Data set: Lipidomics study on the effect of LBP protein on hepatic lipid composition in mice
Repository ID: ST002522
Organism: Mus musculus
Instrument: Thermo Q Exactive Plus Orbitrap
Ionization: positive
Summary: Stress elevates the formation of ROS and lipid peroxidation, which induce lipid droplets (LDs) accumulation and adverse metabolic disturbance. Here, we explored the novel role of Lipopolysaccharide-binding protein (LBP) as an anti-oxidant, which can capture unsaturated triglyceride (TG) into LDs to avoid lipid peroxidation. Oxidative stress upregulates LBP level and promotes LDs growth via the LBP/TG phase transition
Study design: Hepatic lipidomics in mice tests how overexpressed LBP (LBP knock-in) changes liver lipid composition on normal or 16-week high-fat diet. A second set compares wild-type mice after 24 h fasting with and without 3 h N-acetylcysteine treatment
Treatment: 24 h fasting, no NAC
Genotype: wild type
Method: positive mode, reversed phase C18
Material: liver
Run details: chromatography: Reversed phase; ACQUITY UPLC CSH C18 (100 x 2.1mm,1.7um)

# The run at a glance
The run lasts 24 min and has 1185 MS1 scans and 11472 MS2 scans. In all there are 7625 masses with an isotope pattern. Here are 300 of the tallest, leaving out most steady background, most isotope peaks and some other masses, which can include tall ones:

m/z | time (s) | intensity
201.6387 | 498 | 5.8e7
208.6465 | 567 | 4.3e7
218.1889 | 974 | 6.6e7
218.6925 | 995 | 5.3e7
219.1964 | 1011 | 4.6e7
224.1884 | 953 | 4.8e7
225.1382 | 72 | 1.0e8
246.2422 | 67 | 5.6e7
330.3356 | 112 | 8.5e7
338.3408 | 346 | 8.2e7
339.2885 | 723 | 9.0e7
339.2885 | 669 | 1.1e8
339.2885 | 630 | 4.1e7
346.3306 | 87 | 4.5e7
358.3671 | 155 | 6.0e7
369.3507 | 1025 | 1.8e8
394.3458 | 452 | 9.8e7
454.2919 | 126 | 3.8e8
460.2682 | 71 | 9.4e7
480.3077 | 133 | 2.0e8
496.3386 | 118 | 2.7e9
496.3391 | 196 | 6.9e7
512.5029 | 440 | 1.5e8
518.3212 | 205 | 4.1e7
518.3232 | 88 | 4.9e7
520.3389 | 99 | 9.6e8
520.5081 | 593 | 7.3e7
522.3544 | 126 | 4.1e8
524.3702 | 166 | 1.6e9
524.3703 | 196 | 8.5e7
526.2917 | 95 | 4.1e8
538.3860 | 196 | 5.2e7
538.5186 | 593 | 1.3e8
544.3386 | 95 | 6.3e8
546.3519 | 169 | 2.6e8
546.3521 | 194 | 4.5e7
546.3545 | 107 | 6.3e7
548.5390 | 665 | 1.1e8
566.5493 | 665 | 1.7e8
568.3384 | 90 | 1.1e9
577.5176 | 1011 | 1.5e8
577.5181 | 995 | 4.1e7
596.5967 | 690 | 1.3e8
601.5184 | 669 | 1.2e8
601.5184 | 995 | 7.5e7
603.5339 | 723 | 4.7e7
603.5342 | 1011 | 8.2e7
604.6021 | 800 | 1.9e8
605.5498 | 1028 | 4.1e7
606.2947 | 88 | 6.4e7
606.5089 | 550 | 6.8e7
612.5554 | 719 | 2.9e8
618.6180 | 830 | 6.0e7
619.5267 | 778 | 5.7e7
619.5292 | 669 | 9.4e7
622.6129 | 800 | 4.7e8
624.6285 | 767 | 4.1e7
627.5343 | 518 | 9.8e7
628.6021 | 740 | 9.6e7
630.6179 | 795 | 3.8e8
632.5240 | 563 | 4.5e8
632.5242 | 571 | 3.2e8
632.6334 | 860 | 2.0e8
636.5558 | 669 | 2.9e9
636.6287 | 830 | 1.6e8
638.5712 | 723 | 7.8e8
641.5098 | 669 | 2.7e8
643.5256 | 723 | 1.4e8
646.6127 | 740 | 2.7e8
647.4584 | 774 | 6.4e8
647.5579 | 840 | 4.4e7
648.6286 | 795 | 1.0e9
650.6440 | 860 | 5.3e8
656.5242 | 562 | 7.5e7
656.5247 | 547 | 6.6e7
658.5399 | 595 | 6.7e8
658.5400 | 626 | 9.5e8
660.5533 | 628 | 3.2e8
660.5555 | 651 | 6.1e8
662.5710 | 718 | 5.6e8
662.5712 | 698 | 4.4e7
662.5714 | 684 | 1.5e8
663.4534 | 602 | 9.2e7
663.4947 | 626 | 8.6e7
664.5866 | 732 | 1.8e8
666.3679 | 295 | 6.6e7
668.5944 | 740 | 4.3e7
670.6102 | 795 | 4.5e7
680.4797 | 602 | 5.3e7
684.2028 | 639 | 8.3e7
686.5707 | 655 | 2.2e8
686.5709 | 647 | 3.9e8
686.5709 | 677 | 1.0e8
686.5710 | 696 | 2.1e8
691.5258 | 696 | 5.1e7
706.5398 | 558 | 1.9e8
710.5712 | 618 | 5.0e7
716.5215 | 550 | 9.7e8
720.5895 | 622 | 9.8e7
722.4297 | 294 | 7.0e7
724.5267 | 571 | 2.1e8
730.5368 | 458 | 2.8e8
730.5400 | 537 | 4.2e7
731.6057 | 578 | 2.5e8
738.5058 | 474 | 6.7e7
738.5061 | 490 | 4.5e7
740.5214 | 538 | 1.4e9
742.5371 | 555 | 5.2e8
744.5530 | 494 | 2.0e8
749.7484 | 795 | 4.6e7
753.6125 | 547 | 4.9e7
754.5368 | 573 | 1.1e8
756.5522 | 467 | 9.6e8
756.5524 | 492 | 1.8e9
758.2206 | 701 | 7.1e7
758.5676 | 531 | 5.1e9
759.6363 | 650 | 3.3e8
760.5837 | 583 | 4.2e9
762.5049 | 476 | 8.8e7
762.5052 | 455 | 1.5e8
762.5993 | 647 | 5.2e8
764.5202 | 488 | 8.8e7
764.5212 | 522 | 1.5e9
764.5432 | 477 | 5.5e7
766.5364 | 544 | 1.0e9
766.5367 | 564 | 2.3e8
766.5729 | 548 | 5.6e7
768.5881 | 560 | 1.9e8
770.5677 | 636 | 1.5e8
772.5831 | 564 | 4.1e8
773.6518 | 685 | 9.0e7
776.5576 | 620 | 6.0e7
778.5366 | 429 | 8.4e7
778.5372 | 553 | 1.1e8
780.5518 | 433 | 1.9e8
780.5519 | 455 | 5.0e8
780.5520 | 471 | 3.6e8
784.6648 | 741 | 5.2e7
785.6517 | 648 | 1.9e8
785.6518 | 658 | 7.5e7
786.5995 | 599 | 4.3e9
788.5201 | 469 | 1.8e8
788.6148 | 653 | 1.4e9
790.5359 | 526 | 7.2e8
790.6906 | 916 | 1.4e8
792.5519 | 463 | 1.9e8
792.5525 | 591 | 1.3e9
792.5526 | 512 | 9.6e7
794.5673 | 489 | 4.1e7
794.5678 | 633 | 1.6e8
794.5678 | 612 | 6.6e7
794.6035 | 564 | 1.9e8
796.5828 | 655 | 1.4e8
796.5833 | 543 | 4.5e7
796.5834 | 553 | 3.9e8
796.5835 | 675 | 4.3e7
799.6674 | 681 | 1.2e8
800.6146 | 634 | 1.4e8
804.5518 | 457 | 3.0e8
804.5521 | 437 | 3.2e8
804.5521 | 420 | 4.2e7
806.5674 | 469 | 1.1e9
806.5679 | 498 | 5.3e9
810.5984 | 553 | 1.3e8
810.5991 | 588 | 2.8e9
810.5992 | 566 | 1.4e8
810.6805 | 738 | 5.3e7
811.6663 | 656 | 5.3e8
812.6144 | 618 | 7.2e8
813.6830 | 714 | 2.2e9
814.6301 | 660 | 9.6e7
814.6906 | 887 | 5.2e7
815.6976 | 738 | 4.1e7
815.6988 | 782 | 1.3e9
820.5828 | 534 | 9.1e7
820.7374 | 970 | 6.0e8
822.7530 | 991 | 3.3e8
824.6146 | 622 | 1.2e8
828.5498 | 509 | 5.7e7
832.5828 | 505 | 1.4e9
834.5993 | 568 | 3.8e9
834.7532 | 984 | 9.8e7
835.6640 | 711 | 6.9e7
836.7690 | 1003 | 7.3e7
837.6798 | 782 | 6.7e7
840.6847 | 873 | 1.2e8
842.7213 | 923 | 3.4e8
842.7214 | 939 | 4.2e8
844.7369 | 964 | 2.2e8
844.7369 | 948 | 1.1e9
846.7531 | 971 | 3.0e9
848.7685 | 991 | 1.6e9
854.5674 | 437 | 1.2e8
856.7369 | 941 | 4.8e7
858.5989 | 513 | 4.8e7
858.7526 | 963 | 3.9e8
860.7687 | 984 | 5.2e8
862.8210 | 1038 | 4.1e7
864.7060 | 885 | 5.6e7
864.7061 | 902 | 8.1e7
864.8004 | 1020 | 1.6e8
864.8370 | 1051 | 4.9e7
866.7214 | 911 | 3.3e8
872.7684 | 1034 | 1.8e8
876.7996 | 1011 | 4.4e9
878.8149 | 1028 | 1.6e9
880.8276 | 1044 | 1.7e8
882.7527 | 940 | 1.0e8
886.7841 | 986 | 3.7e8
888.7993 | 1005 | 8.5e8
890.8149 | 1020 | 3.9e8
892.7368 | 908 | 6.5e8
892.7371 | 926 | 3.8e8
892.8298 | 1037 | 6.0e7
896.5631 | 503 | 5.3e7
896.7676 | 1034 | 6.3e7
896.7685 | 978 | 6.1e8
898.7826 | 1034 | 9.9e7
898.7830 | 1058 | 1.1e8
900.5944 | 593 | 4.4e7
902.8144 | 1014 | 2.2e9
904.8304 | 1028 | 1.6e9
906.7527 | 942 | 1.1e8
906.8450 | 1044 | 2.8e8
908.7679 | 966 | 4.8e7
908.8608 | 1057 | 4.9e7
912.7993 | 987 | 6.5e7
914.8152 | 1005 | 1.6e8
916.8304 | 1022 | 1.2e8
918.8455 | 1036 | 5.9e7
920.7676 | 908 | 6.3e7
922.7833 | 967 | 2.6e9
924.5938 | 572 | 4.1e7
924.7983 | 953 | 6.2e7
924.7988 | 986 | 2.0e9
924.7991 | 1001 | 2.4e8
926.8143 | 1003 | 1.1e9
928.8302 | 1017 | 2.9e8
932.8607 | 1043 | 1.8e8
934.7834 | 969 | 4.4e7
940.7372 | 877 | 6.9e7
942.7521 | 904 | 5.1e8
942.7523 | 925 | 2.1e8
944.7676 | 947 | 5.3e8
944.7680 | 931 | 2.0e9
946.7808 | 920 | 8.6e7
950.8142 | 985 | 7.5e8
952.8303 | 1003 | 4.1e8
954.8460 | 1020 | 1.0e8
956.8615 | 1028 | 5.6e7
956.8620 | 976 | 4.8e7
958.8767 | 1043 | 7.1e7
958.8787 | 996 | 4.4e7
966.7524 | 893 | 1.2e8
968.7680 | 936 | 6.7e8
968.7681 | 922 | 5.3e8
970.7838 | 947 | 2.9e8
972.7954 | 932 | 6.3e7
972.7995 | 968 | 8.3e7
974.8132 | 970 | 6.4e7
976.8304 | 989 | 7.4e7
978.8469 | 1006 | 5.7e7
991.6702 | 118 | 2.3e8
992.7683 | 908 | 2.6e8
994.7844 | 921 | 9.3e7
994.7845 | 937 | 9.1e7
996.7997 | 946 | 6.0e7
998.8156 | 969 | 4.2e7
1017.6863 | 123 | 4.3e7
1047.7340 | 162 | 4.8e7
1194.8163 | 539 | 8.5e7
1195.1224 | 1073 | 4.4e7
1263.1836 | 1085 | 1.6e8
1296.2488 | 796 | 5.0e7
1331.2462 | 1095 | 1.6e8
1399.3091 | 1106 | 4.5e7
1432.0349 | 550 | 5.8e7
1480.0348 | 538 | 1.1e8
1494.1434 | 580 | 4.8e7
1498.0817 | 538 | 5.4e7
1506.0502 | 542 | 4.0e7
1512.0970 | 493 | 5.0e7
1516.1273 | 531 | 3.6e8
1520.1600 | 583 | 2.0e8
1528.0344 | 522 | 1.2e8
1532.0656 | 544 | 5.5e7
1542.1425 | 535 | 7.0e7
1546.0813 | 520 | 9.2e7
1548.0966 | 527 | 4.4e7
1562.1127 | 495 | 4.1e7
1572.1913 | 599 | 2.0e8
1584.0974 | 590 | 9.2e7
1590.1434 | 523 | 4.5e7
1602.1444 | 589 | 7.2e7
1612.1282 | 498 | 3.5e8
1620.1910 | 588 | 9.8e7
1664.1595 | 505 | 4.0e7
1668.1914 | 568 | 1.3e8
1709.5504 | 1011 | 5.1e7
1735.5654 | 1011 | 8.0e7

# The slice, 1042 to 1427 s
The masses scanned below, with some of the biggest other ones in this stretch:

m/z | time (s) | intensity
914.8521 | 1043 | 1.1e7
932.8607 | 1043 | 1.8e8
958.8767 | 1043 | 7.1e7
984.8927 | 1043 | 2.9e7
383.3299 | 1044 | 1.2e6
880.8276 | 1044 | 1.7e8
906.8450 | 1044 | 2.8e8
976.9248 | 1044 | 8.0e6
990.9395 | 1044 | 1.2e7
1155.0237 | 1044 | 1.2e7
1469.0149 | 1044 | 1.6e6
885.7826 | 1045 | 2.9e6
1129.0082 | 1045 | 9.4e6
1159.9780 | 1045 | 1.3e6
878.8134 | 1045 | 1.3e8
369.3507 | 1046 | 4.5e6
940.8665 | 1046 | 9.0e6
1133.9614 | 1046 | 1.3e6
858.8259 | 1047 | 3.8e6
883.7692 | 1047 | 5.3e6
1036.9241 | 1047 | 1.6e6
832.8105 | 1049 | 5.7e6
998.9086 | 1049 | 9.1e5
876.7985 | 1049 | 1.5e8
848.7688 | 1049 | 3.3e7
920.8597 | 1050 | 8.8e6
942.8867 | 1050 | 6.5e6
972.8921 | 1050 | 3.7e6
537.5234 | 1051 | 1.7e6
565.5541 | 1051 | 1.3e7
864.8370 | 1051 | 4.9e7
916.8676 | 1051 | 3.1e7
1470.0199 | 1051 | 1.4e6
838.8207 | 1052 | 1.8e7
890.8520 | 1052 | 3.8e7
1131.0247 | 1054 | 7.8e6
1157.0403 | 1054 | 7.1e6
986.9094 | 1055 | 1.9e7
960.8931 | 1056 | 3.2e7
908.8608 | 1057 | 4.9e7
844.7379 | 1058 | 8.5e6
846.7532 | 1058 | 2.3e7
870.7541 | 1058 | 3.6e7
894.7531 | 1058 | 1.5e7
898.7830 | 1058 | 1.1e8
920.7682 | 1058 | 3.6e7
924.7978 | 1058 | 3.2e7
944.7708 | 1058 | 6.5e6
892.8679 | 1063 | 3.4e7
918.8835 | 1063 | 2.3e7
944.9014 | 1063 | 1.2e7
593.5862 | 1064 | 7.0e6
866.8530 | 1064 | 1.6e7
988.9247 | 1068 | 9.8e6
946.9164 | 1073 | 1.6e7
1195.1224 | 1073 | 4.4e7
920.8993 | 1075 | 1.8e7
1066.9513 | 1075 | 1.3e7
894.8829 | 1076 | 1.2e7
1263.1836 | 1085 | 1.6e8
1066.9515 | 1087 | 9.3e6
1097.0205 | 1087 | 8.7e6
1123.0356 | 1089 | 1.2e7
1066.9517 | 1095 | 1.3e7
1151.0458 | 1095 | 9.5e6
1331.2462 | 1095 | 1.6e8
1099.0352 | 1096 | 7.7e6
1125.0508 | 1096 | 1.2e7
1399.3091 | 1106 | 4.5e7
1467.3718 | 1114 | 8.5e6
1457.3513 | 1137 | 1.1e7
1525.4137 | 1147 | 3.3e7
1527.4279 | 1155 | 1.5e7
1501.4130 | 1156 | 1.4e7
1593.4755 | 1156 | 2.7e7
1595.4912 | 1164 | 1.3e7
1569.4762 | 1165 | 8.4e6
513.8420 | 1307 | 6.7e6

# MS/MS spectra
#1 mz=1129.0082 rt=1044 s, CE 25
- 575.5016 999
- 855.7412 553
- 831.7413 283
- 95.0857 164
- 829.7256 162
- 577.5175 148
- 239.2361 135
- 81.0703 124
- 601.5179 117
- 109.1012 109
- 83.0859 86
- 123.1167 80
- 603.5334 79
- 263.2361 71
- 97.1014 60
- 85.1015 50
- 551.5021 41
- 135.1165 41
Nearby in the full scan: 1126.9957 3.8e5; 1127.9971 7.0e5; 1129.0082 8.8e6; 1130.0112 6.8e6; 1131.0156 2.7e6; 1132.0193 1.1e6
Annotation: Low-mass fragments fit 123.1167 C9H15+, 109.1012 C8H13+, 97.1014 C7H13+, 95.0857 C7H11+, 85.1015 C6H13+, 83.0859 C6H11+, 81.0703 C6H9+. No formula scored well. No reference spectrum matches.

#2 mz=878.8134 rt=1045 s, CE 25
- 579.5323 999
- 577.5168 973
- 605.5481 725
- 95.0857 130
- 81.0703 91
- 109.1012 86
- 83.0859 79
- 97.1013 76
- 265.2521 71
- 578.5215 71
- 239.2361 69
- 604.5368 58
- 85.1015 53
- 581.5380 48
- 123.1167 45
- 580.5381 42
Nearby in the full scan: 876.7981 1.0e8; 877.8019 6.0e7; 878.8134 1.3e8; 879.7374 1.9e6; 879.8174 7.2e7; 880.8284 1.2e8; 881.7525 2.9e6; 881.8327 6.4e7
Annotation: [M+NH4]+ of TG 52:1, C55H104O6 (rule-based lipid annotation). Only the total of carbons and double bonds is known.
Annotated peaks:
- 81.0703 C6H9+
- 83.0859 C6H11+
- 85.1015 C6H13+
- 95.0857 C7H11+
- 97.1013 C7H13+
- 109.1012 C8H13+
- 123.1167 C9H15+
- 265.2521 C18H33O+

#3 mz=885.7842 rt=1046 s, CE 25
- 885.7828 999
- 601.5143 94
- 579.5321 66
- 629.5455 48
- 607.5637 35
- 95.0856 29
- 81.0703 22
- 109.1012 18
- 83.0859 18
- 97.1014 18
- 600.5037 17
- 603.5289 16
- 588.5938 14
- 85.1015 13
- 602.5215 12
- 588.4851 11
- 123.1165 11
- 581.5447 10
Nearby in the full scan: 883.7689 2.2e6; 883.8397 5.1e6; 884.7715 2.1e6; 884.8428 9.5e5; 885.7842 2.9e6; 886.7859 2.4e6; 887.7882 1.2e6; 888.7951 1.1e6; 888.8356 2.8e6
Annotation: Low-mass fragments fit 123.1165 C9H15+, 109.1012 C8H13+, 97.1014 C7H13+, 95.0856 C7H11+, 85.1015 C6H13+, 83.0859 C6H11+, 81.0703 C6H9+. No formula scored well. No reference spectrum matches.

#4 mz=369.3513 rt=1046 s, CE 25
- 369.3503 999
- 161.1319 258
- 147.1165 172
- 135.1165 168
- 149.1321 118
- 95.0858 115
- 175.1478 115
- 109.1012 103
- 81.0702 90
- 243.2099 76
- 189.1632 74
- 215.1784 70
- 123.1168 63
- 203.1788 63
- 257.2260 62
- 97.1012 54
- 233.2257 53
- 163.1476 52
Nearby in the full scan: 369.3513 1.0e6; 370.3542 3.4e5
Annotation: [M+H-H2O]+ of C27H46O; a weak lead is Cholesterol, CC(C)CCCC(C)C1CCC2C3CC=C4CC(O)CCC4(C)C3CCC12C or something close to it. (p = 0.61). Likely class: Steroids and steroid derivatives.
Chance of each structure for C27H46O [M+H-H2O]+:
- Cholesterol, CC(C)CCCC(C)C1CCC2C3CC=C4CC(O)CCC4(C)C3CCC12C, p=43%
- not listed, p=57%
Annotated peaks:
- 81.0702 C6H9+
- 95.0858 C7H11+
- 97.1012 C7H13+
- 109.1012 C8H13+
- 123.1168 C9H15+
- 135.1165 C10H15+
- 147.1165 C11H15+
- 149.1321 C11H17+
- 161.1319 C12H17+
- 163.1476 C12H19+
- 175.1478 C13H19+
- 189.1632 C14H21+
- 257.2260 C19H29+
- 369.3503 precursor

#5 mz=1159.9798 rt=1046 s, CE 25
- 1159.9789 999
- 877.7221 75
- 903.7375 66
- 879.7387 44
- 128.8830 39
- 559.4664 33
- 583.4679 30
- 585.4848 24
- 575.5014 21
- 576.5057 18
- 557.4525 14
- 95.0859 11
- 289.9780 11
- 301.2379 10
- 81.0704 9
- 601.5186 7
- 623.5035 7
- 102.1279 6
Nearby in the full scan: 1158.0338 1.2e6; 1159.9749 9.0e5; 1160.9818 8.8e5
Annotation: The ion is C73H132NaO8+. This ion alone may not settle the call.

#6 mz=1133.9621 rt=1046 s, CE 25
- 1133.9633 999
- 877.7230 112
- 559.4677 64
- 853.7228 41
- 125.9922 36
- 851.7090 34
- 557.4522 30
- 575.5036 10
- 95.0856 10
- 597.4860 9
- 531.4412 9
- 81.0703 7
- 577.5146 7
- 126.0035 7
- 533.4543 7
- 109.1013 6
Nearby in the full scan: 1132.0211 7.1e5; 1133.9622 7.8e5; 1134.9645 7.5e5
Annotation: Low-mass fragments fit 109.1013 C8H13+, 95.0856 C7H11+, 81.0703 C6H9+. No formula scored well. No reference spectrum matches.

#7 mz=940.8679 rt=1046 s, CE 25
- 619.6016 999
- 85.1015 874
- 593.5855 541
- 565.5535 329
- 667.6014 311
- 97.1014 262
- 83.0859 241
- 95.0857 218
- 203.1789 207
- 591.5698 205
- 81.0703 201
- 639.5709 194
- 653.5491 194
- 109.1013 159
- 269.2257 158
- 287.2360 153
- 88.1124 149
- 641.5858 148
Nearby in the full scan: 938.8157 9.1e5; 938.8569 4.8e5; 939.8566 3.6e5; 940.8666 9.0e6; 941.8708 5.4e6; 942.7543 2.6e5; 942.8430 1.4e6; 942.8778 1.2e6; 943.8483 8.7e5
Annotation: Best ion formula, uncertain: C61H114NO5+.
Annotated peaks:
- 81.0703 C6H9+
- 83.0859 C6H11+
- 85.1015 C6H13+
- 95.0857 C7H11+
- 97.1014 C7H13+
- 109.1013 C8H13+
- 269.2257 C20H29+
- 591.5698 C39H75O3+
- 593.5855 C39H77O3+
- 619.6016 C41H79O3+
- 639.5709 C43H75O3+
- 641.5858 C43H77O3+
- 667.6014 C45H79O3+

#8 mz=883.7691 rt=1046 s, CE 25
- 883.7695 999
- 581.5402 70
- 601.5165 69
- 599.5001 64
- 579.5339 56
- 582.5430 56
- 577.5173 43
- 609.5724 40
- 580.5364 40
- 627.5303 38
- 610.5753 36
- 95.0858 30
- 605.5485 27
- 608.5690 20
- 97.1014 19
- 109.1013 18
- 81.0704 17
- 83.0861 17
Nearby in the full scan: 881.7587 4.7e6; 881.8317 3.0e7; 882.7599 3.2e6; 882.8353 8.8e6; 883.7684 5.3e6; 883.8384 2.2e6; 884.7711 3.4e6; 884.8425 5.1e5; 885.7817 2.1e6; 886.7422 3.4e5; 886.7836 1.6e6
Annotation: The ion is C55H104NaO6+. (p = 0.98). Likely class: Glycerolipids.
Annotated peaks:
- 81.0704 C6H9+
- 83.0861 C6H11+
- 95.0858 C7H11+
- 97.1014 C7H13+
- 109.1013 C8H13+
- 577.5173 C35H70NaO4+
- 599.5001 C37H68NaO4+
- 601.5165 C37H70NaO4+
- 605.5485 C37H74NaO4+
- 883.7695 precursor

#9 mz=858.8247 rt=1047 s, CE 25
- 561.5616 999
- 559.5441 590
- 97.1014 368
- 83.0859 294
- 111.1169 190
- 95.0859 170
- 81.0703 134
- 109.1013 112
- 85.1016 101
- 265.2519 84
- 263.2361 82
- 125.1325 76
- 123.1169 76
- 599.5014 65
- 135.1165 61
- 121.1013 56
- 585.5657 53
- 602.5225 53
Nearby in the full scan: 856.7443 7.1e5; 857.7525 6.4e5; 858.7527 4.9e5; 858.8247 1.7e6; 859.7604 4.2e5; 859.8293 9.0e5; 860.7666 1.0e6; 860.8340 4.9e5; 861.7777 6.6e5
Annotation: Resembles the [M+NH4]+ spectrum of TG 54:3 (m/z 902.8171); the precursor differs by -CO2. Ion C56H108NO4+, neutral C56H104O4. Treat the relationship as a lead only.
Annotated peaks:
- 95.0859 C7H11+
- 97.1014 C7H13+
- 109.1013 C8H13+
- 111.1169 C8H15+
- 121.1013 C9H13+
- 123.1169 C9H15+
- 125.1325 C9H17+
- 135.1165 C10H15+
- 559.5441 C38H71O2+
- 561.5616 C38H73O2+

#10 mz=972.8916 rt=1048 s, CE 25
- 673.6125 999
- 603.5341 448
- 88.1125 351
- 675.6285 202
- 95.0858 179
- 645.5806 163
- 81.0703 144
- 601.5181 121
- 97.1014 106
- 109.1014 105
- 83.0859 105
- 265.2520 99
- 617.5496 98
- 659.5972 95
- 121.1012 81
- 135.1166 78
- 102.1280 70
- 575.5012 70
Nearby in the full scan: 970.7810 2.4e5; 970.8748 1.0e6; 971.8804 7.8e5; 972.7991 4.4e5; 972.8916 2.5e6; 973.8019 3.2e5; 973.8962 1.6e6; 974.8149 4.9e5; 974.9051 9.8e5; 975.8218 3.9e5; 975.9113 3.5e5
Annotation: The ion is C62H118NO6+. (p = 0.99).
Annotated peaks:
- 81.0703 C6H9+
- 83.0859 C6H11+
- 95.0858 C7H11+
- 97.1014 C7H13+
- 109.1014 C8H13+
- 121.1012 C9H13+
- 135.1166 C10H15+
- 265.2520 C18H33O+
- 601.5181 C39H69O4+
- 603.5341 C39H71O4+
- 617.5496 C40H73O4+
- 645.5806 C42H77O4+
- 659.5972 C43H79O4+
- 673.6125 C44H81O4+
- 675.6285 C44H83O4+

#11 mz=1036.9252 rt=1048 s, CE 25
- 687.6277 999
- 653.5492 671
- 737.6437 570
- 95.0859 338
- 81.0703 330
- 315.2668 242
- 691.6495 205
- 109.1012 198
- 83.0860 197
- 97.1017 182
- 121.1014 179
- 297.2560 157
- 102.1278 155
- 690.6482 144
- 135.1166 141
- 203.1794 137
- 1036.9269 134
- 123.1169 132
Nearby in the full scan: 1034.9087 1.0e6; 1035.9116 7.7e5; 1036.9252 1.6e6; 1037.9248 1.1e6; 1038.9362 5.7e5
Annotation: The ion is C67H122NO6+. (p = 0.96). Likely class: Glycerolipids.
Annotated peaks:
- 81.0703 C6H9+
- 83.0860 C6H11+
- 95.0859 C7H11+
- 97.1017 C7H13+
- 109.1012 C8H13+
- 121.1014 C9H13+
- 123.1169 C9H15+
- 135.1166 C10H15+
- 203.1794 C15H23+
- 653.5492 C43H73O4+
- 687.6277 C45H83O4+
- 737.6437 C49H85O4+
- 1036.9269 precursor

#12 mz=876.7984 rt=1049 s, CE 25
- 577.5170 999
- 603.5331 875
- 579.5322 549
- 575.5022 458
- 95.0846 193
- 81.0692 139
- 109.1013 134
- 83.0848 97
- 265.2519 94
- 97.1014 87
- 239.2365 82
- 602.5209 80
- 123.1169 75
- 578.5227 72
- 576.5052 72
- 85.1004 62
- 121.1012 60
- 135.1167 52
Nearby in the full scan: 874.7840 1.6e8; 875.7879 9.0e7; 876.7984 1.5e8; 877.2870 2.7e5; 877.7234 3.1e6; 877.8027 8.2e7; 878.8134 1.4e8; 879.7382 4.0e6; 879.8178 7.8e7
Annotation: [M+NH4]+ of TG 52:2, C55H102O6 (rule-based lipid annotation). Sum composition; the individual chains are not resolved.
Annotated peaks:
- 81.0692 C6H9+
- 83.0848 C6H11+
- 85.1004 C6H13+
- 97.1014 C7H13+
- 109.1013 C8H13+
- 121.1012 C9H13+
- 123.1169 C9H15+
- 135.1167 C10H15+
- 239.2365 C16H31O+
- 265.2519 C18H33O+
- 575.5022 C37H67O4+
- 603.5331 C39H71O4+

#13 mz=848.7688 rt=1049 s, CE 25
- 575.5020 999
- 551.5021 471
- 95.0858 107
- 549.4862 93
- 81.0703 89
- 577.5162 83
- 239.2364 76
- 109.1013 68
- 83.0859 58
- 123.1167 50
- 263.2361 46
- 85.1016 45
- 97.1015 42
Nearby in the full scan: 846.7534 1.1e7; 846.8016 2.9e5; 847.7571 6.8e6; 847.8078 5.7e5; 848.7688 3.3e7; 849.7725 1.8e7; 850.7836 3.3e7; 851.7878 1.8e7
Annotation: Level 3: TG 50:2 | C53H98O6 | [M+NH4]+. Sum composition; the individual chains are not resolved.
Annotated peaks:
- 81.0703 C6H9+
- 83.0859 C6H11+
- 85.1016 C6H13+
- 95.0858 C7H11+
- 97.1015 C7H13+
- 109.1013 C8H13+
- 123.1167 C9H15+
- 239.2364 C16H31O+
- 551.5021 C35H67O4+
- 575.5020 C37H67O4+

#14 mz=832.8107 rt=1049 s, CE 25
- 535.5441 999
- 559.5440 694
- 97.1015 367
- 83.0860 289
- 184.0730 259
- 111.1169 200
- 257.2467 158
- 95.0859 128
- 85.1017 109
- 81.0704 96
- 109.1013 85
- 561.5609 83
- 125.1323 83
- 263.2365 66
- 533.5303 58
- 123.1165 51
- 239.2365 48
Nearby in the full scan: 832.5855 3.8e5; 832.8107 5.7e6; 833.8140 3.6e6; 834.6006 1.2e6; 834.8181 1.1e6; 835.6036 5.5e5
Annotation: C54H106NO4+; most likely C54H102O4 as [M+NH4]+. No structure assigned. (p = 0.75).
Annotated peaks:
- 81.0704 C6H9+
- 83.0860 C6H11+
- 85.1017 C6H13+
- 95.0859 C7H11+
- 97.1015 C7H13+
- 109.1013 C8H13+
- 111.1169 C8H15+
- 123.1165 C9H15+
- 125.1323 C9H17+
- 239.2365 C16H31O+
- 263.2365 C18H31O+
- 533.5303 C36H69O2+
- 535.5441 C36H71O2+
- 559.5440 C38H71O2+
- 561.5609 C38H73O2+

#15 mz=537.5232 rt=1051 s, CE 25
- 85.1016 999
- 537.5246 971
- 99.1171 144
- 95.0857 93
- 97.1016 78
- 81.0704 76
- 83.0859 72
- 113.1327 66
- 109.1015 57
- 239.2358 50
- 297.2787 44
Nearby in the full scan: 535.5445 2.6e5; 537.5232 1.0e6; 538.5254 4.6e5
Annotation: Tentative formulas, best first: C35H69O3+, score 0.88. Top candidate: [M+H]+ of C35H68O3. Assuming C35H69O3+: assigned product ions: 297.2787 C19H37O2+, 113.1327 C8H17+, 109.1015 C8H13+, 99.1171 C7H15+, 97.1016 C7H13+, 95.0857 C7H11+, 85.1016 C6H13+, 83.0859 C6H11+, 81.0704 C6H9+. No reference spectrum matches.

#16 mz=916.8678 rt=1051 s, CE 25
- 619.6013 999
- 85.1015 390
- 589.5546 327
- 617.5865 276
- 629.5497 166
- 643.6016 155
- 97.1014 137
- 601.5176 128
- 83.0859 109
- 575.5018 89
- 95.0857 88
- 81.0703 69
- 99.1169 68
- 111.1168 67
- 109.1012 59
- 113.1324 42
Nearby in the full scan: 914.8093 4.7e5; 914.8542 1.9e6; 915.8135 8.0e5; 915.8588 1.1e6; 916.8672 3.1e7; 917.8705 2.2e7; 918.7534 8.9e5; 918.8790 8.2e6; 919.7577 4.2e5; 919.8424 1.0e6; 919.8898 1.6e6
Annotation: Best ion formula, uncertain: C59H114NO5+.
Annotated peaks:
- 81.0703 C6H9+
- 83.0859 C6H11+
- 85.1015 C6H13+
- 95.0857 C7H11+
- 97.1014 C7H13+
- 99.1169 C7H15+
- 109.1012 C8H13+
- 111.1168 C8H15+
- 113.1324 C8H17+
- 589.5546 C39H73O3+
- 617.5865 C41H77O3+
- 619.6013 C41H79O3+
- 643.6016 C43H79O3+

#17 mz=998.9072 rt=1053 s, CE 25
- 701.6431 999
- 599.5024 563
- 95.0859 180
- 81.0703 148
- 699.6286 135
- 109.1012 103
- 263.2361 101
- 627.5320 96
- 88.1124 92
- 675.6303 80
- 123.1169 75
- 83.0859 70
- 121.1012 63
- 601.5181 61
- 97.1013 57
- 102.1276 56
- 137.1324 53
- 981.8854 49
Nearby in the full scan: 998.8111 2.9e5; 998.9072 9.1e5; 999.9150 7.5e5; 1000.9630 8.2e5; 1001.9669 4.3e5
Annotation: Level 3: TG 61:4 | C64H116O6 | [M+NH4]+. Sum composition; the individual chains are not resolved.
Annotated peaks:
- 81.0703 C6H9+
- 83.0859 C6H11+
- 88.1124 C5H14N+
- 95.0859 C7H11+
- 97.1013 C7H13+
- 102.1276 C6H16N+
- 109.1012 C8H13+
- 121.1012 C9H13+
- 123.1169 C9H15+
- 137.1324 C10H17+
- 599.5024 C39H67O4+
- 601.5181 C39H69O4+
- 675.6303 C44H83O4+
- 699.6286 C46H83O4+
- 701.6431 C46H85O4+
- 981.8854 C64H117O6+

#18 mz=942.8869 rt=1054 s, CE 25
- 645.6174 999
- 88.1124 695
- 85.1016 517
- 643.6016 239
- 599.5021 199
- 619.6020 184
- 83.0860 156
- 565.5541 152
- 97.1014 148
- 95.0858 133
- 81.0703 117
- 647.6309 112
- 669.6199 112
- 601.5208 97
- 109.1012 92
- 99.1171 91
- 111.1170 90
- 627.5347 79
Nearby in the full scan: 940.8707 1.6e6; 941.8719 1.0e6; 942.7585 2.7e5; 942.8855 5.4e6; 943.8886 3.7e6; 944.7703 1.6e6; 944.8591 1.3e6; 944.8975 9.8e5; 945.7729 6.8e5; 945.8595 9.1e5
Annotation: Low-mass fragments fit 111.1170 C8H15+, 109.1012 C8H13+, 99.1171 C7H15+, 97.1014 C7H13+, 95.0858 C7H11+, 88.1124 C5H14N+, 85.1016 C6H13+, 83.0860 C6H11+, 81.0703 C6H9+. No formula scored well. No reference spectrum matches.

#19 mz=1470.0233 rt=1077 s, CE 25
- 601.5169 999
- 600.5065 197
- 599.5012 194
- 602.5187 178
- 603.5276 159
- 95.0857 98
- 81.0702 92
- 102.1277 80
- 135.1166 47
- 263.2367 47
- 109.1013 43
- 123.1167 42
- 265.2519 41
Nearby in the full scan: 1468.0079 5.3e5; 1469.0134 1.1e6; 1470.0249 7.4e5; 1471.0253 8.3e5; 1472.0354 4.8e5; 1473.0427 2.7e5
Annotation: The ion is C81H148NO17P2+. What was isolated is the M+1 isotope of that ion.

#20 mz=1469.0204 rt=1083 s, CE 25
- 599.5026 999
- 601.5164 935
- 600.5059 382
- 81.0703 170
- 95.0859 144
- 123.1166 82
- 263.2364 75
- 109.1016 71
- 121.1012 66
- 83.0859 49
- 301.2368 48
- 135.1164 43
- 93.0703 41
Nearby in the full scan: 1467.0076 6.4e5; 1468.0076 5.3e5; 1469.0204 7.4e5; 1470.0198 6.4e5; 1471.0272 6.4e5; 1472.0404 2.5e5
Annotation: The ion is C81H148NO17P2+. Much of the strong signal is not assigned to this ion.

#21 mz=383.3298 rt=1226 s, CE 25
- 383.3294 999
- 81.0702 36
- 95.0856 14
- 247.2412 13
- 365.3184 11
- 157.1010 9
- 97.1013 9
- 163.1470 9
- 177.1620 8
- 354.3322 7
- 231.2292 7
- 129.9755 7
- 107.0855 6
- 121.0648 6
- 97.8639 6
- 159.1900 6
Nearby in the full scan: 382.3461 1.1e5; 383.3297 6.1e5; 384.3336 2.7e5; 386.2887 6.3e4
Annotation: [M+H]+ of C27H42O; a weak lead is 3,5-cholestadien-7-one, CC(C)CCCC(C)C1CCC2C3C(=O)C=C4C=CCCC4(C)C3CCC12C or something close to it. (p = 0.52). Likely class: Steroids and steroid derivatives. A better scan would help confirm this.
Annotated peaks:
- 81.0702 C6H9+
- 95.0856 C7H11+
- 97.1013 C7H13+
- 107.0855 C8H11+
- 121.0648 C8H9O+
- 157.1010 C12H13+
- 383.3294 precursor

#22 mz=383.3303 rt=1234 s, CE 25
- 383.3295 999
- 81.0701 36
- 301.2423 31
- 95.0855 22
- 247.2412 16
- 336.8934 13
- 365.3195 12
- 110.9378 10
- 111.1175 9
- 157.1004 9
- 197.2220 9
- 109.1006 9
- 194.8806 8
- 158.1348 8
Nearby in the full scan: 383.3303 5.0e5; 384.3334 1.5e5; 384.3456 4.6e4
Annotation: The ion is C27H43O+.

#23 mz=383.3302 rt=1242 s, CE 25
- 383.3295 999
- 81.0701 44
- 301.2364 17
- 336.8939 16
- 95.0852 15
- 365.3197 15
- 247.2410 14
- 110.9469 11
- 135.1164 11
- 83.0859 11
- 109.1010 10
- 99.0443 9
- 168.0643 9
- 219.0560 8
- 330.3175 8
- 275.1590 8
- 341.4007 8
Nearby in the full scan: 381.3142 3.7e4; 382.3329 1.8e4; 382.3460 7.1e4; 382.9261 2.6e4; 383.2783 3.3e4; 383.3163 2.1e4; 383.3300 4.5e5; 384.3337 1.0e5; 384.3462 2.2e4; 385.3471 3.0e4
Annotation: Best ion formula, uncertain: C27H43O+.

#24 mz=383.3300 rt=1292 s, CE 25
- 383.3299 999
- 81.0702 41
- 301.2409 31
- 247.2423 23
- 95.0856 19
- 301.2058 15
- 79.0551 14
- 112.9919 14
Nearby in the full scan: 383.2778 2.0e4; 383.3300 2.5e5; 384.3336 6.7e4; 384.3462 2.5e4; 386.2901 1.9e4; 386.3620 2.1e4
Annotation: The ion is C27H43O+. (p = 0.96).
Chance of each structure:
- 3,5-cholestadien-7-one, CC(C)CCCC(C)C1CCC2C3C(=O)C=C4C=CCCC4(C)C3CCC12C as [M+H]+, p=15%
- CC(C)CCCC(C)C1CCC2C3C(C=O)=C4C=CCCC4(C)C3CCC12C as [M+H]+, p=6%
- CC(C)CCCC(C)C1CCC2C3=CC=C4CC(=O)CCC4(C)C3CCC21C as [M+H]+, p=5%
- 7-Oxocholesterol, CC(C)CCCC(C)C1CCC2C3C(=O)C=C4CC(O)CCC4(C)C3CCC12C as [M+H-H2O]+, p=4%
- not listed, p=70%
Annotated peaks:
- 79.0551 C6H7+
- 81.0702 C6H9+
- 95.0856 C7H11+
- 247.2423 C18H31+
- 383.3299 precursor

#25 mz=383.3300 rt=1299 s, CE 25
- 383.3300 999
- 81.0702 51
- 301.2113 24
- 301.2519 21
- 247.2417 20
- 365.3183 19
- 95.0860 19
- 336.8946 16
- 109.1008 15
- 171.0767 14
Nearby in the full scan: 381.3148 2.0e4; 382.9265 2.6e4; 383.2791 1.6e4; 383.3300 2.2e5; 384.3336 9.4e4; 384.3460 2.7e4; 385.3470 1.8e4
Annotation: The ion is C27H43O+. (p = 1.00).
Chance of each structure:
- 3,5-cholestadien-7-one, CC(C)CCCC(C)C1CCC2C3C(=O)C=C4C=CCCC4(C)C3CCC12C as [M+H]+, p=28%
- 7-Oxocholesterol, CC(C)CCCC(C)C1CCC2C3C(=O)C=C4CC(O)CCC4(C)C3CCC12C as [M+H-H2O]+, p=13%
- CC(C)CCCC(C)C1CCC2C3C(C=O)=C4C=CCCC4(C)C3CCC12C as [M+H]+, p=7%
- CC1=C(C#CC2=CCCC3(C)C2CCC3C(C)CCCC(C)C)CC(O)CC1 as [M+H]+, p=5%
- CC(C)CCCC(C)C1CCC2C3CC(=O)C4=CC=CCC4(C)C3CCC12C as [M+H]+, p=3%
- not listed, p=44%
Annotated peaks:
- 81.0702 C6H9+
- 95.0860 C7H11+
- 109.1008 C8H13+
- 247.2417 C18H31+
- 301.2519 C21H33O+
- 383.3300 precursor

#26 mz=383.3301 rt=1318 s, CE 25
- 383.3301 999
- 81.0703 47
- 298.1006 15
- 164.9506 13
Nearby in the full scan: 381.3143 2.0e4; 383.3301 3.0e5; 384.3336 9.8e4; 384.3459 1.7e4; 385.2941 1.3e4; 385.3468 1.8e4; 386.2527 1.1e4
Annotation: Best ion formula, uncertain: C27H43O+. (p = 0.90). Likely class: Steroids and steroid derivatives.
Chance of each structure for C27H42O [M+H]+:
- 3,5-cholestadien-7-one, CC(C)CCCC(C)C1CCC2C3C(=O)C=C4C=CCCC4(C)C3CCC12C, p=36%
- not listed, p=64%
Annotated peaks:
- 81.0703 C6H9+
- 383.3301 precursor

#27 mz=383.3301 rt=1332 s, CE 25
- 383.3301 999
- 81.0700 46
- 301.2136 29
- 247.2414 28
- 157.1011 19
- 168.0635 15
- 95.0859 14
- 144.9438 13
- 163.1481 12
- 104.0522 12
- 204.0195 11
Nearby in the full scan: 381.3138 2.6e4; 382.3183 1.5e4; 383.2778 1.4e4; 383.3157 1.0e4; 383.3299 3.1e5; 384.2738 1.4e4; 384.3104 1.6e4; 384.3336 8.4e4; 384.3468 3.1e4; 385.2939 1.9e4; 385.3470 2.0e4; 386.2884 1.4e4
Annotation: The ion is C27H43O+. (p = 0.99). Likely class: Steroids and steroid derivatives.
Chance of each structure:
- 3,5-cholestadien-7-one, CC(C)CCCC(C)C1CCC2C3C(=O)C=C4C=CCCC4(C)C3CCC12C as [M+H]+, p=25%
- CC(C)CCCC(C)C1CCC2C3C(C=O)=C4C=CCCC4(C)C3CCC12C as [M+H]+, p=11%
- CC(C)CCCC(C)C1CCC2C3=CC=C4CC(=O)CCC4(C)C3CCC21C as [M+H]+, p=11%
- 7-Oxocholesterol, CC(C)CCCC(C)C1CCC2C3C(=O)C=C4CC(O)CCC4(C)C3CCC12C as [M+H-H2O]+, p=3%
- not listed, p=50%
Annotated peaks:
- 81.0700 C6H9+
- 95.0859 C7H11+
- 157.1011 C12H13+
- 163.1481 C12H19+
- 247.2414 C18H31+
- 383.3301 precursor

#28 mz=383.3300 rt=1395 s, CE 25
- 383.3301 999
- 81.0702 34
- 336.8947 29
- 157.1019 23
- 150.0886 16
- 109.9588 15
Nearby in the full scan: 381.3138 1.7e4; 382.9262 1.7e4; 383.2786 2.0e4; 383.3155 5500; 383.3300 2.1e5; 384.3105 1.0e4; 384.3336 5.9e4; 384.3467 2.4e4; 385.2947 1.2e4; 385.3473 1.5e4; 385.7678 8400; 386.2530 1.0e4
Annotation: Best ion formula, uncertain: C27H43O+.

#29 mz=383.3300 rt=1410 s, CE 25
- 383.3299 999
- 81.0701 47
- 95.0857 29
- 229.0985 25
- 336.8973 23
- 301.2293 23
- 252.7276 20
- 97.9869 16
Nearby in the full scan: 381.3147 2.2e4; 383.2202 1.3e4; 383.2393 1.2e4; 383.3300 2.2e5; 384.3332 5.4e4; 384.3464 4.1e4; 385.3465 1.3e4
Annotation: Best ion formula, uncertain: C27H43O+.

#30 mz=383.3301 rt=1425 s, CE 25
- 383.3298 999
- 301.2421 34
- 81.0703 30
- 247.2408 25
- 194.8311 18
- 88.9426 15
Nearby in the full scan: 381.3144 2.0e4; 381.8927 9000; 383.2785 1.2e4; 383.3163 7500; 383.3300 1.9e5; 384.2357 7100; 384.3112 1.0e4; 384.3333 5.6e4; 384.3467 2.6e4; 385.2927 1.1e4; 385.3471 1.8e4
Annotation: The ion is C27H43O+. A better scan would help confirm this.

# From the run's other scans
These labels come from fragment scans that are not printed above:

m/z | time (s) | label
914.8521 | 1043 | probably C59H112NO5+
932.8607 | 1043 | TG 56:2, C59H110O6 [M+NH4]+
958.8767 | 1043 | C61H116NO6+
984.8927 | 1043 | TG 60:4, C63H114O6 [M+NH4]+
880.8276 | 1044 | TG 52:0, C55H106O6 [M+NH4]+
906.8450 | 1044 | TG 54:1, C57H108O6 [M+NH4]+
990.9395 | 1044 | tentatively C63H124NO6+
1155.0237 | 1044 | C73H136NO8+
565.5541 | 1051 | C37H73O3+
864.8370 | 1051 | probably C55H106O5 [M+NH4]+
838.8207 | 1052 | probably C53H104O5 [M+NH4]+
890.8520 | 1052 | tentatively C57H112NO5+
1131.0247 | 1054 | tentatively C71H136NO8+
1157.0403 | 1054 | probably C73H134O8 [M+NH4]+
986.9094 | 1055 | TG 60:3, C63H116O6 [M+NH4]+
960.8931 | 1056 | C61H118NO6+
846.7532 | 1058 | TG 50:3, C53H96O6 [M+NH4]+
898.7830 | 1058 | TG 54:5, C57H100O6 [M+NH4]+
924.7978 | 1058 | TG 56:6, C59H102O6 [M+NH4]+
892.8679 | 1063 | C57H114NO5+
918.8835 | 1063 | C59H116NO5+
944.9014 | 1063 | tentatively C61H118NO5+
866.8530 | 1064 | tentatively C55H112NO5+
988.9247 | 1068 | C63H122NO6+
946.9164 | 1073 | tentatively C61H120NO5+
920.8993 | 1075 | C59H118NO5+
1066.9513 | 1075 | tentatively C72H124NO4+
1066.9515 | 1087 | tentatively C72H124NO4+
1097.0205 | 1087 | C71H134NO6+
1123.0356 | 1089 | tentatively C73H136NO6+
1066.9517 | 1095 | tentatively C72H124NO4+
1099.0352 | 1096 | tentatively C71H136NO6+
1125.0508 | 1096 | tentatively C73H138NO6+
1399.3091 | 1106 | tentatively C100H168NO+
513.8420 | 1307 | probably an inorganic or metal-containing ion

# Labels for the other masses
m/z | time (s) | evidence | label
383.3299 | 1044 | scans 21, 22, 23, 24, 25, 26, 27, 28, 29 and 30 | tentatively 3,5-cholestadien-7-one or an isomer, C27H42O [M+H]+
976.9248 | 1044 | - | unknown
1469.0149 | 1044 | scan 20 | probably C81H148NO17P2+ (the spectrum may be mixed)
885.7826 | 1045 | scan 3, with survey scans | probably an isotope peak of 884.7720
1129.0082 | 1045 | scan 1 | unknown
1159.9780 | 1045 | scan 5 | probably C73H132NaO8+
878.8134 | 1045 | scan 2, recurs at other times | TG 52:1, C55H104O6 [M+NH4]+ (perhaps background, or a peak's tail)
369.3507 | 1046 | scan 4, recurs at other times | tentatively Cholesterol or an isomer, C27H46O [M+H-H2O]+ (perhaps background, or a peak's tail)
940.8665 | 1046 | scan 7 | tentatively C61H114NO5+
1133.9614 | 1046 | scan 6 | unknown
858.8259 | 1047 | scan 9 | probably C56H104O4 [M+NH4]+
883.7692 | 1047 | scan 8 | C55H104NaO6+
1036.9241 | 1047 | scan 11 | C67H122NO6+
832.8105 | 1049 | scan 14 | probably C54H102O4 [M+NH4]+
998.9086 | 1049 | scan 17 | TG 61:4, C64H116O6 [M+NH4]+
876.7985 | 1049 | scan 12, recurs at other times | TG 52:2, C55H102O6 [M+NH4]+ (perhaps background, or a peak's tail)
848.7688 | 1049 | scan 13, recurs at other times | TG 50:2, C53H98O6 [M+NH4]+ (perhaps background, or a peak's tail)
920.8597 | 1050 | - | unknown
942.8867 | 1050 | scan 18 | unknown
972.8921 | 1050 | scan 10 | C62H118NO6+
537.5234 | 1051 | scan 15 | unknown
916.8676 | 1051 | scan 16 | tentatively C59H114NO5+
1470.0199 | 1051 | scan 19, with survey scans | probably an isotope peak of 1469.0149
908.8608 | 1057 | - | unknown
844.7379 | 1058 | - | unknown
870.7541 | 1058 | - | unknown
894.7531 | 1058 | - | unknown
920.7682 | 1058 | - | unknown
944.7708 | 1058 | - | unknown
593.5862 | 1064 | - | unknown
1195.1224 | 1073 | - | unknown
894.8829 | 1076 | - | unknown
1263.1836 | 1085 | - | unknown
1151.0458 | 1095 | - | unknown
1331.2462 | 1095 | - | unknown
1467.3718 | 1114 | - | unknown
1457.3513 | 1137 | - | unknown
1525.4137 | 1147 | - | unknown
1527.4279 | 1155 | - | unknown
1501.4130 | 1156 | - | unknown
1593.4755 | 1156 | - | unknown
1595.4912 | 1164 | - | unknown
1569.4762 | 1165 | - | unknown